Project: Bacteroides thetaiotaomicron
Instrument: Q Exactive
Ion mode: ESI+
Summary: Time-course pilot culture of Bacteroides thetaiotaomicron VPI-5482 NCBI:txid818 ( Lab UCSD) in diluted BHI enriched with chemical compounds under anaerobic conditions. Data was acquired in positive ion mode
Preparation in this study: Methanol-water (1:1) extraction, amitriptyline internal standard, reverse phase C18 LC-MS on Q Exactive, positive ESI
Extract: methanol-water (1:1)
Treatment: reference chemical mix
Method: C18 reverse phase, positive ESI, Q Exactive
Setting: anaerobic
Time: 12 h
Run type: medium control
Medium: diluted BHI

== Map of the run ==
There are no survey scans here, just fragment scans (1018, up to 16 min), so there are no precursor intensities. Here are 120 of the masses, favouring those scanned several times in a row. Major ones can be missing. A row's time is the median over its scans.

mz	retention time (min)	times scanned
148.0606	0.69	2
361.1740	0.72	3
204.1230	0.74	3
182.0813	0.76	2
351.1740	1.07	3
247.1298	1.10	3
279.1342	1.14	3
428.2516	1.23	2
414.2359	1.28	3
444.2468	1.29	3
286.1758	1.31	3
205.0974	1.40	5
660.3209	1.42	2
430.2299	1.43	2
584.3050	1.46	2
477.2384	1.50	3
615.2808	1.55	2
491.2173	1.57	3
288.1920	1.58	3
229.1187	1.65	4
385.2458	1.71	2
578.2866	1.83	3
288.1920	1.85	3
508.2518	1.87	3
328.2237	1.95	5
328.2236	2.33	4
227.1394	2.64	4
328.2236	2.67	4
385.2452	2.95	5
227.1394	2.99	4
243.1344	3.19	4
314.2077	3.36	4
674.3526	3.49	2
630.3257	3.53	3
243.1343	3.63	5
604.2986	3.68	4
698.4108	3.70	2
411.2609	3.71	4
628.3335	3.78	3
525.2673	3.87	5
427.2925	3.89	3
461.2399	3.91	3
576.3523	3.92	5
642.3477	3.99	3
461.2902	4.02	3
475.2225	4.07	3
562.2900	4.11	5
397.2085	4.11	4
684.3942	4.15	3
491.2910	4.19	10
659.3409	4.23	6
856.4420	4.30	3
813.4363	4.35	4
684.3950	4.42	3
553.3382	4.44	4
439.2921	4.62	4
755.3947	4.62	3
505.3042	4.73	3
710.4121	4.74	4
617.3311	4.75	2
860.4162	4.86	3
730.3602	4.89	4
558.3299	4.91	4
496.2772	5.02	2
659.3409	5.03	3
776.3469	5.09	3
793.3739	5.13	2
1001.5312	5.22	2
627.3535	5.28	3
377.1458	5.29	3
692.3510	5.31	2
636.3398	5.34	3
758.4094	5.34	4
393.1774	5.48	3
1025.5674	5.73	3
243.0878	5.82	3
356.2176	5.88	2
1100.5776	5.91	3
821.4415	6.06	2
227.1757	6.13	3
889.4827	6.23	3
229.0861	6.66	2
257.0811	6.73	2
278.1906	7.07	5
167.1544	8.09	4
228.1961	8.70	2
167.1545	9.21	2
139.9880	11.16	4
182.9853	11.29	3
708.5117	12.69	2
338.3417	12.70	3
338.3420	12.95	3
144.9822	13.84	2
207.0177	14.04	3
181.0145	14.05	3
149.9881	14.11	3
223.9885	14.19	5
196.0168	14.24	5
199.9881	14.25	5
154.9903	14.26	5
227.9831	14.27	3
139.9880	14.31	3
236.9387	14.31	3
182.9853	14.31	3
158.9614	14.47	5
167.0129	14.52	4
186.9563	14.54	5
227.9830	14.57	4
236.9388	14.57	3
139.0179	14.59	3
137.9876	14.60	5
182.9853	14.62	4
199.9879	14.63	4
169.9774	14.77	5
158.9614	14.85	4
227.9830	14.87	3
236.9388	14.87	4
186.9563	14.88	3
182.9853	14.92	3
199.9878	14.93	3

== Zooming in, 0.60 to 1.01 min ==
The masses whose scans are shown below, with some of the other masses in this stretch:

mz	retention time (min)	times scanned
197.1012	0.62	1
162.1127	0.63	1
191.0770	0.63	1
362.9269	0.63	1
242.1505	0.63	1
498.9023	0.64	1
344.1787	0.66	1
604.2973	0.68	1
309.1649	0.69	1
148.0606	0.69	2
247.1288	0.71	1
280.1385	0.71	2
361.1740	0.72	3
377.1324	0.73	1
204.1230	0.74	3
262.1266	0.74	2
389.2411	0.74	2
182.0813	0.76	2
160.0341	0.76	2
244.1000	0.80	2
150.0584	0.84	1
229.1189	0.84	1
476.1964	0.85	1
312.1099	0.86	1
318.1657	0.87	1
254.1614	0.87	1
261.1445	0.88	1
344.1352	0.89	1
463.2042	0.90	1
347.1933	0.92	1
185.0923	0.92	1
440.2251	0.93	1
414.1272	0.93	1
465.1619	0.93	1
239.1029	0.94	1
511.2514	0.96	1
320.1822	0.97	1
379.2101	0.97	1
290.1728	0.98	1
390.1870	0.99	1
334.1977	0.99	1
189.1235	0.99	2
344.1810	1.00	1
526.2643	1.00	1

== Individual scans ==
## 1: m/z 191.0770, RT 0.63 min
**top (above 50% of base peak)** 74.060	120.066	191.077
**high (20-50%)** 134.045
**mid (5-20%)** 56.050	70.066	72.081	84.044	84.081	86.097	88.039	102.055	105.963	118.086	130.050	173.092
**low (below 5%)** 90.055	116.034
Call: Low-mass fragments fit 130.050 C5H8NO3+, 120.066 C4H10NO3+, 118.086 C5H12NO2+, 116.034 C4H6NO3+, 90.055 C3H8NO2+, 88.039 C3H6NO2+.

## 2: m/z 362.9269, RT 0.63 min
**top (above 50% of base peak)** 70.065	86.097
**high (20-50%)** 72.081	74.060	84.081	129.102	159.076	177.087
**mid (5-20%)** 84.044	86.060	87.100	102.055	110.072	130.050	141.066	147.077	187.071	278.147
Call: Likely salt cluster ion. A better scan would help confirm this.

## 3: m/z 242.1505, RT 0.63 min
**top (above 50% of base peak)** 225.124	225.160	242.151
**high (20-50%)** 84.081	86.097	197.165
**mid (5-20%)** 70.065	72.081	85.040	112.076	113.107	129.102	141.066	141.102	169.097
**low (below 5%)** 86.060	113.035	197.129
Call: Likely formula C11H19N3O3 ([M+H]+, ion C11H20N3O3+).
Peaks:
- 70.065 C4H8N+
- 72.081 C4H10N+
- 84.081 C5H10N+
- 85.040 C3H5N2O+
- 86.097 C5H12N+
- 112.076 C6H10NO+
- 113.107 C6H13N2+
- 129.102 C6H13N2O+
- 141.066 C6H9N2O2+
- 141.102 C7H13N2O+
- 169.097 C8H13N2O2+ (loss of C3H7NO)
- 225.124 C11H17N2O3+ (loss of NH3)
- 242.151 precursor
Chance of each structure for C11H19N3O3 [M+H]+:
- 48% CC(C)CC1NC(=O)C(CCC(N)=O)NC1=O
- 3% NCCCCC1NC(=O)C2CC(O)CN2C1=O (in silico)
- 49% not listed

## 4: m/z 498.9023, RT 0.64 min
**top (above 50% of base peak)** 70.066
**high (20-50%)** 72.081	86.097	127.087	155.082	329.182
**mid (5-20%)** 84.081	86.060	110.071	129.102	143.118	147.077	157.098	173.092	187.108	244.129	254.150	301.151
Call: Likely salt cluster ion. A better scan would help confirm this.

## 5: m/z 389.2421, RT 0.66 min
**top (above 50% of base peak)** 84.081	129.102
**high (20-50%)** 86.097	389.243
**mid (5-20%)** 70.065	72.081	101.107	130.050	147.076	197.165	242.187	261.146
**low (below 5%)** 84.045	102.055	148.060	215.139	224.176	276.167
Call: Low-mass fragments fit 147.076 C5H11N2O3+, 130.050 C5H8NO3+, 129.102 C6H13N2O+, 101.107 C5H13N2+, 86.097 C5H12N+, 84.081 C5H10N+, 72.081 C4H10N+, 70.065 C4H8N+.

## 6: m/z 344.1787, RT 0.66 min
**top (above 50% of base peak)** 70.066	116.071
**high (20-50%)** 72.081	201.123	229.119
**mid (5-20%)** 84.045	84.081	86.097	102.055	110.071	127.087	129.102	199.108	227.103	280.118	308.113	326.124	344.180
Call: Low-mass fragments fit 129.102 C6H13N2O+, 127.087 C6H11N2O+, 116.071 C5H10NO2+, 110.071 C5H8N3+, 102.055 C4H8NO2+, 86.097 C5H12N+, 84.081 C5H10N+, 84.045 C4H6NO+, 72.081 C4H10N+, 70.066 C4H8N+.

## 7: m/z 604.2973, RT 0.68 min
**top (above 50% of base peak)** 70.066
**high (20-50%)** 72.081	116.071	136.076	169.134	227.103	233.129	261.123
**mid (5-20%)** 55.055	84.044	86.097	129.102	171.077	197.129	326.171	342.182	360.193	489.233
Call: [M+H]+ of C29H41N5O9; probably beta-casochemotide-1, CC(C)C(NC(=O)C1CCCN1C(=O)C(N)Cc1ccc(O)cc1)C(=O)NC(CCC(=O)O)C(=O)N1CCCC1C(=O)O or a near isomer. Likely class: Polypeptides.
Peaks:
- 55.055 C4H7+
- 70.066 C4H8N+
- 72.081 C4H10N+
- 84.044 C4H6NO+
- 86.097 C5H12N+
- 116.071 C5H10NO2+
- 129.102 C6H13N2O+
- 136.076 C8H10NO+
- 169.134 C9H17N2O+
- 171.077 C7H11N2O3+
- 197.129 C10H17N2O2+
- 227.103 C10H15N2O4+
- 233.129 C13H17N2O2+
- 261.123 C14H17N2O3+
- 326.171 C15H24N3O5+
- 342.182 C19H24N3O3+
- 360.193 C19H26N3O4+
- 489.233 C24H33N4O7+

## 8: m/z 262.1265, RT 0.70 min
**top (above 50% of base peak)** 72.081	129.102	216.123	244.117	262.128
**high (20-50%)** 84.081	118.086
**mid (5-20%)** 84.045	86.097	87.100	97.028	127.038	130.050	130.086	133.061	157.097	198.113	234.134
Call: Low-mass fragments fit 157.097 C7H13N2O2+, 129.102 C6H13N2O+, 118.086 C5H12NO2+, 86.097 C5H12N+, 84.081 C5H10N+, 84.045 C4H6NO+, 72.081 C4H10N+.

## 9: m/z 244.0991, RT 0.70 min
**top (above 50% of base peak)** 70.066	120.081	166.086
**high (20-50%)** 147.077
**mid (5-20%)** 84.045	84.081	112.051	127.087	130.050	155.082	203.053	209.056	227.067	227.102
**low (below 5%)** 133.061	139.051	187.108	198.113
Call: Low-mass fragments fit 166.086 C9H12NO2+, 130.050 C5H8NO3+, 120.081 C8H10N+, 84.081 C5H10N+, 84.045 C4H6NO+, 70.066 C4H8N+.

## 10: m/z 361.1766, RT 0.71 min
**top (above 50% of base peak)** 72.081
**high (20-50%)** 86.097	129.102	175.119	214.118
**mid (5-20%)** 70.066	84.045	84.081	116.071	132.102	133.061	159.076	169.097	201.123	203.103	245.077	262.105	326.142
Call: Tentative composition C19H25N2O5+. Another ion of the same compound would help confirm this.
Peaks:
- 70.066 C4H8N+
- 72.081 C4H10N+
- 84.045 C4H6NO+
- 84.081 C5H10N+
- 86.097 C5H12N+
- 116.071 C5H10NO2+
- 129.102 C6H13N2O+
- 132.102 C6H14NO2+
- 133.061 C4H9N2O3+
- 159.076 C6H11N2O3+
- 169.097 C8H13N2O2+
- 201.123 C9H17N2O3+
- 203.103 C8H15N2O4+

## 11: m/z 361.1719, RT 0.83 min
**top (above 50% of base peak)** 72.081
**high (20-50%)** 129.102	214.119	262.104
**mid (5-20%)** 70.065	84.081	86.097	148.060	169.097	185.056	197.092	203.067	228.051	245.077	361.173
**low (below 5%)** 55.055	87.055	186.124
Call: [M+H]+ of C14H24N4O7; a weak lead is Val-Asn-Glu, CC(C)C(N)C(=O)NC(CC(N)=O)C(=O)NC(CCC(=O)O)C(=O)O or something close to it.
Peaks:
- 55.055 C4H7+
- 70.065 C4H8N+
- 72.081 C4H10N+
- 84.081 C5H10N+
- 86.097 C5H12N+
- 87.055 C3H7N2O+
- 129.102 C6H13N2O+
- 148.060 C5H10NO4+
- 169.097 C8H13N2O2+
- 185.056 C7H9N2O4+
- 186.124 C8H16N3O2+
- 197.092 C9H13N2O3+
- 203.067 C7H11N2O5+
- 214.119 C9H16N3O3+
- 228.051 C9H10NO6+
- 245.077 C9H13N2O6+
- 262.104 C9H16N3O6+ (loss of C5H9NO)
- 361.173 precursor

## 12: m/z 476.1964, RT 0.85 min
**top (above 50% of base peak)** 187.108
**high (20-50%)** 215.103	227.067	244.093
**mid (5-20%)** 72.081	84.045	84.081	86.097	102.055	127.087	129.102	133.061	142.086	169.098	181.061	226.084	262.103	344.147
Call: Low-mass fragments fit 142.086 C7H12NO2+, 129.102 C6H13N2O+, 127.087 C6H11N2O+, 102.055 C4H8NO2+, 86.097 C5H12N+, 84.081 C5H10N+, 84.045 C4H6NO+, 72.081 C4H10N+.

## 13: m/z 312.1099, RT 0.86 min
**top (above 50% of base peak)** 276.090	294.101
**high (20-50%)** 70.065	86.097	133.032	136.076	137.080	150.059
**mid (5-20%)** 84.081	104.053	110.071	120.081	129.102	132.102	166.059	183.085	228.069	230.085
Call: Low-mass fragments fit 136.076 C8H10NO+, 132.102 C6H14NO2+, 129.102 C6H13N2O+, 120.081 C8H10N+, 110.071 C5H8N3+, 86.097 C5H12N+, 84.081 C5H10N+, 70.065 C4H8N+.

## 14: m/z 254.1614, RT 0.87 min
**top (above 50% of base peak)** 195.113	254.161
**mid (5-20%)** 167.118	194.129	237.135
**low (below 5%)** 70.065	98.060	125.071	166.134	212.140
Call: [M+H]+ of C11H19N5O2; a weak lead is Verpacamide A, NC(N)=NCCCC1NC(=O)C2CCCN2C1=O or something close to it.
Peaks:
- 167.118 C9H15N2O+ (loss of C2H5N3O)
- 194.129 C10H16N3O+ (loss of CH4N2O)
- 195.113 C10H15N2O2+ (loss of CH5N3)
- 237.135 C11H17N4O2+ (loss of NH3)
- 254.161 precursor

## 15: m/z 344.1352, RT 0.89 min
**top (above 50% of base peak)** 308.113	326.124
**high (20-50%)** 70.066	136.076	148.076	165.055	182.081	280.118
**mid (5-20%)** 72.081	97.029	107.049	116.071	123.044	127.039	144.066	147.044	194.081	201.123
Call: Likely formula C15H21NO8 ([M+H]+, ion C15H22NO8+).
Peaks:
- 70.066 C4H8N+
- 72.081 C4H10N+
- 97.029 C5H5O2+
- 107.049 C7H7O+
- 116.071 C5H10NO2+
- 123.044 C7H7O2+
- 127.039 C6H7O3+
- 136.076 C8H10NO+
- 144.066 C6H10NO3+
- 147.044 C9H7O2+
- 148.076 C9H10NO+
- 165.055 C9H9O3+
- 182.081 C9H12NO3+
- 194.081 C10H12NO3+
- 280.118 C14H18NO5+ (loss of CH2O2 + H2O)
- 308.113 C15H18NO6+ (loss of 2 H2O)
- 326.124 C15H20NO7+ (loss of H2O)
Chance of each structure for C15H21NO8 [M+H]+:
- 18% N-(1-deoxy-fructopyranos-1-yl)-tyrosine betaine, O=C(O)C(Cc1ccc(O)cc1)NCC1(O)OCC(O)C(O)C1O
- 17% N-Fructosyl tyrosine, O=C(O)C(Cc1ccc(O)cc1)NCC1(O)OC(CO)C(O)C1O
- 3% O=C(O)C(Cc1ccc(O)cc1)NCC(=O)C(O)C(O)C(O)CO
- 62% not listed

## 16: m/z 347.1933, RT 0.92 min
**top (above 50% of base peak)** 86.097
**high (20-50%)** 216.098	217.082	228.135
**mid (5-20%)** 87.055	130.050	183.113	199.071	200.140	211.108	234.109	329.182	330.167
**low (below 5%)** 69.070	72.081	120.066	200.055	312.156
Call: [M+H]+ of C14H26N4O6; a weak lead is Ile-Asn-Thr, CCC(C)C(N)C(=O)NC(CC(N)=O)C(=O)NC(C(=O)O)C(C)O or something close to it.
Peaks:
- 86.097 C5H12N+
- 87.055 C3H7N2O+
- 120.066 C4H10NO3+
- 130.050 C5H8NO3+
- 183.113 C9H15N2O2+
- 199.071 C8H11N2O4+
- 200.140 C9H18N3O2+
- 211.108 C10H15N2O3+
- 216.098 C8H14N3O4+
- 217.082 C8H13N2O5+
- 228.135 C10H18N3O3+
- 234.109 C8H16N3O5+
- 329.182 C14H25N4O5+ (loss of H2O)
- 330.167 C14H24N3O6+ (loss of NH3)
Chance of each structure for C14H26N4O6 [M+H]+:
- 42% Ile-Asn-Thr, CCC(C)C(N)C(=O)NC(CC(N)=O)C(=O)NC(C(=O)O)C(C)O
- 7% Leu-Asn-Thr, CC(C)CC(N)C(=O)NC(CC(N)=O)C(=O)NC(C(=O)O)C(C)O
- 51% not listed

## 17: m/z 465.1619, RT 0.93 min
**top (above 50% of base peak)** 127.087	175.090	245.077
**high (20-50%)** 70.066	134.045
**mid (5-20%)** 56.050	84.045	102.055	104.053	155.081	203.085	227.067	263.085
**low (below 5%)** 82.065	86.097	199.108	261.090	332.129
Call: Low-mass fragments fit 155.081 C7H11N2O2+, 127.087 C6H11N2O+, 102.055 C4H8NO2+, 84.045 C4H6NO+, 70.066 C4H8N+, 56.050 C3H6N+.

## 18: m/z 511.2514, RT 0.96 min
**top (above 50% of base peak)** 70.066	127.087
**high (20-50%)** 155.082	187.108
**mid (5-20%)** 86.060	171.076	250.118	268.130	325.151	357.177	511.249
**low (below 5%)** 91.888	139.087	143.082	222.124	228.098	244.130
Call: [M+H]+ of C22H34N6O8; a weak lead is CC(NC(=O)C1CCCN1C(=O)CNC(=O)C1CC(O)CN1C(=O)C1CCCN1C(=O)CN)C(=O)O or something close to it.
Peaks:
- 70.066 C4H8N+
- 86.060 C4H8NO+
- 127.087 C6H11N2O+
- 155.082 C7H11N2O2+
- 171.076 C7H11N2O3+
- 187.108 C8H15N2O3+
- 250.118 C12H16N3O3+
- 325.151 C14H21N4O5+
- 357.177 C15H25N4O6+
- 511.249 precursor

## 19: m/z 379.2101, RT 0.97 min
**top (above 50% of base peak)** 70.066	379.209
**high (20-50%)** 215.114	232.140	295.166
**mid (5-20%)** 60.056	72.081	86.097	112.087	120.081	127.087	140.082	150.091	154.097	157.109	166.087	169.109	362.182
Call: [M+H]+ of C17H26N6O4; probably Arg-Gly-Phe, NC(N)=NCCCC(N)C(=O)NCC(=O)NC(Cc1ccccc1)C(=O)O or a near isomer.
Peaks:
- 70.066 C4H8N+
- 72.081 C4H10N+
- 86.097 C5H12N+
- 112.087 C5H10N3+
- 120.081 C8H10N+
- 127.087 C6H11N2O+
- 140.082 C6H10N3O+
- 150.091 C9H12NO+
- 154.097 C7H12N3O+
- 157.109 C6H13N4O+
- 166.087 C9H12NO2+
- 169.109 C7H13N4O+
- 215.114 C8H15N4O3+
- 232.140 C8H18N5O3+
- 295.166 C15H23N2O4+ (loss of C2H4N4)
- 362.182 C17H24N5O4+ (loss of NH3)
- 379.209 precursor

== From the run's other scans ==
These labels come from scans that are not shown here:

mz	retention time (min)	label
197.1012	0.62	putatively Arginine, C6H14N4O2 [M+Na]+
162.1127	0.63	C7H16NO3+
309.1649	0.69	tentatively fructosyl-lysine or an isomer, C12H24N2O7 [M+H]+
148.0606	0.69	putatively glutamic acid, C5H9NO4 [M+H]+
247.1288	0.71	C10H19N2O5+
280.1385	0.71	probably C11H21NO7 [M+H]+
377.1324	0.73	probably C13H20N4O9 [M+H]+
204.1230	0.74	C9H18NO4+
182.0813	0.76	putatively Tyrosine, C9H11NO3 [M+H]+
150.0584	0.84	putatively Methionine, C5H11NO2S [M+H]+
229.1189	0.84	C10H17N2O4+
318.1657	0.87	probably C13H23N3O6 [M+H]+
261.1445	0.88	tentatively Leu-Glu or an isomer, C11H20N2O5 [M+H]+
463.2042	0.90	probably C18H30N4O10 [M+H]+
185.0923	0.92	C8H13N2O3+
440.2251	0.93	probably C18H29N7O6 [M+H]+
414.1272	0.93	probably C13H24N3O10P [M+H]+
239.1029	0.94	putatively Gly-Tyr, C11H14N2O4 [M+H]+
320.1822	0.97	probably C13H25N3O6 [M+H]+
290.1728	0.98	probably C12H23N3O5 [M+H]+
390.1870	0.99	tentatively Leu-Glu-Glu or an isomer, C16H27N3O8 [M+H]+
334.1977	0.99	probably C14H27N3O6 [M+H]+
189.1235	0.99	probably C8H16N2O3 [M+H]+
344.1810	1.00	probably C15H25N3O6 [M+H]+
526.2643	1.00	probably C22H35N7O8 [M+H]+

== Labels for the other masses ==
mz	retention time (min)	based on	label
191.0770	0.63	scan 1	unassigned
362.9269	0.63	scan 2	probably a salt cluster ion
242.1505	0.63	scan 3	probably C11H19N3O3 [M+H]+
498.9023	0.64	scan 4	probably a salt cluster ion
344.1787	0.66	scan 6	unassigned
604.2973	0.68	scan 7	likely beta-casochemotide-1 or an isomer, C29H41N5O9 [M+H]+
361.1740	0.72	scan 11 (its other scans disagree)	tentatively Val-Asn-Glu or an isomer, C14H24N4O7 [M+H]+
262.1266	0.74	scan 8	unassigned
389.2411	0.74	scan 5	unassigned
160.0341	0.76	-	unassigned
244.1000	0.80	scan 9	unassigned
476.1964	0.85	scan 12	unassigned
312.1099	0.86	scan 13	unassigned
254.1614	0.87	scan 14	tentatively Verpacamide A or an isomer, C11H19N5O2 [M+H]+
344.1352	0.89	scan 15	probably C15H21NO8 [M+H]+
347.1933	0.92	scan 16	tentatively Ile-Asn-Thr or an isomer, C14H26N4O6 [M+H]+
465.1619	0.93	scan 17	unassigned
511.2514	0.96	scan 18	tentatively CC(NC(=O)C1CCCN1C(=O)CNC(=O)C1CC(O)CN1C(=O)C1CCCN1C(=O)CN)C(=O)O or an isomer, C22H34N6O8 [M+H]+
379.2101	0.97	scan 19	likely Arg-Gly-Phe or an isomer, C17H26N6O4 [M+H]+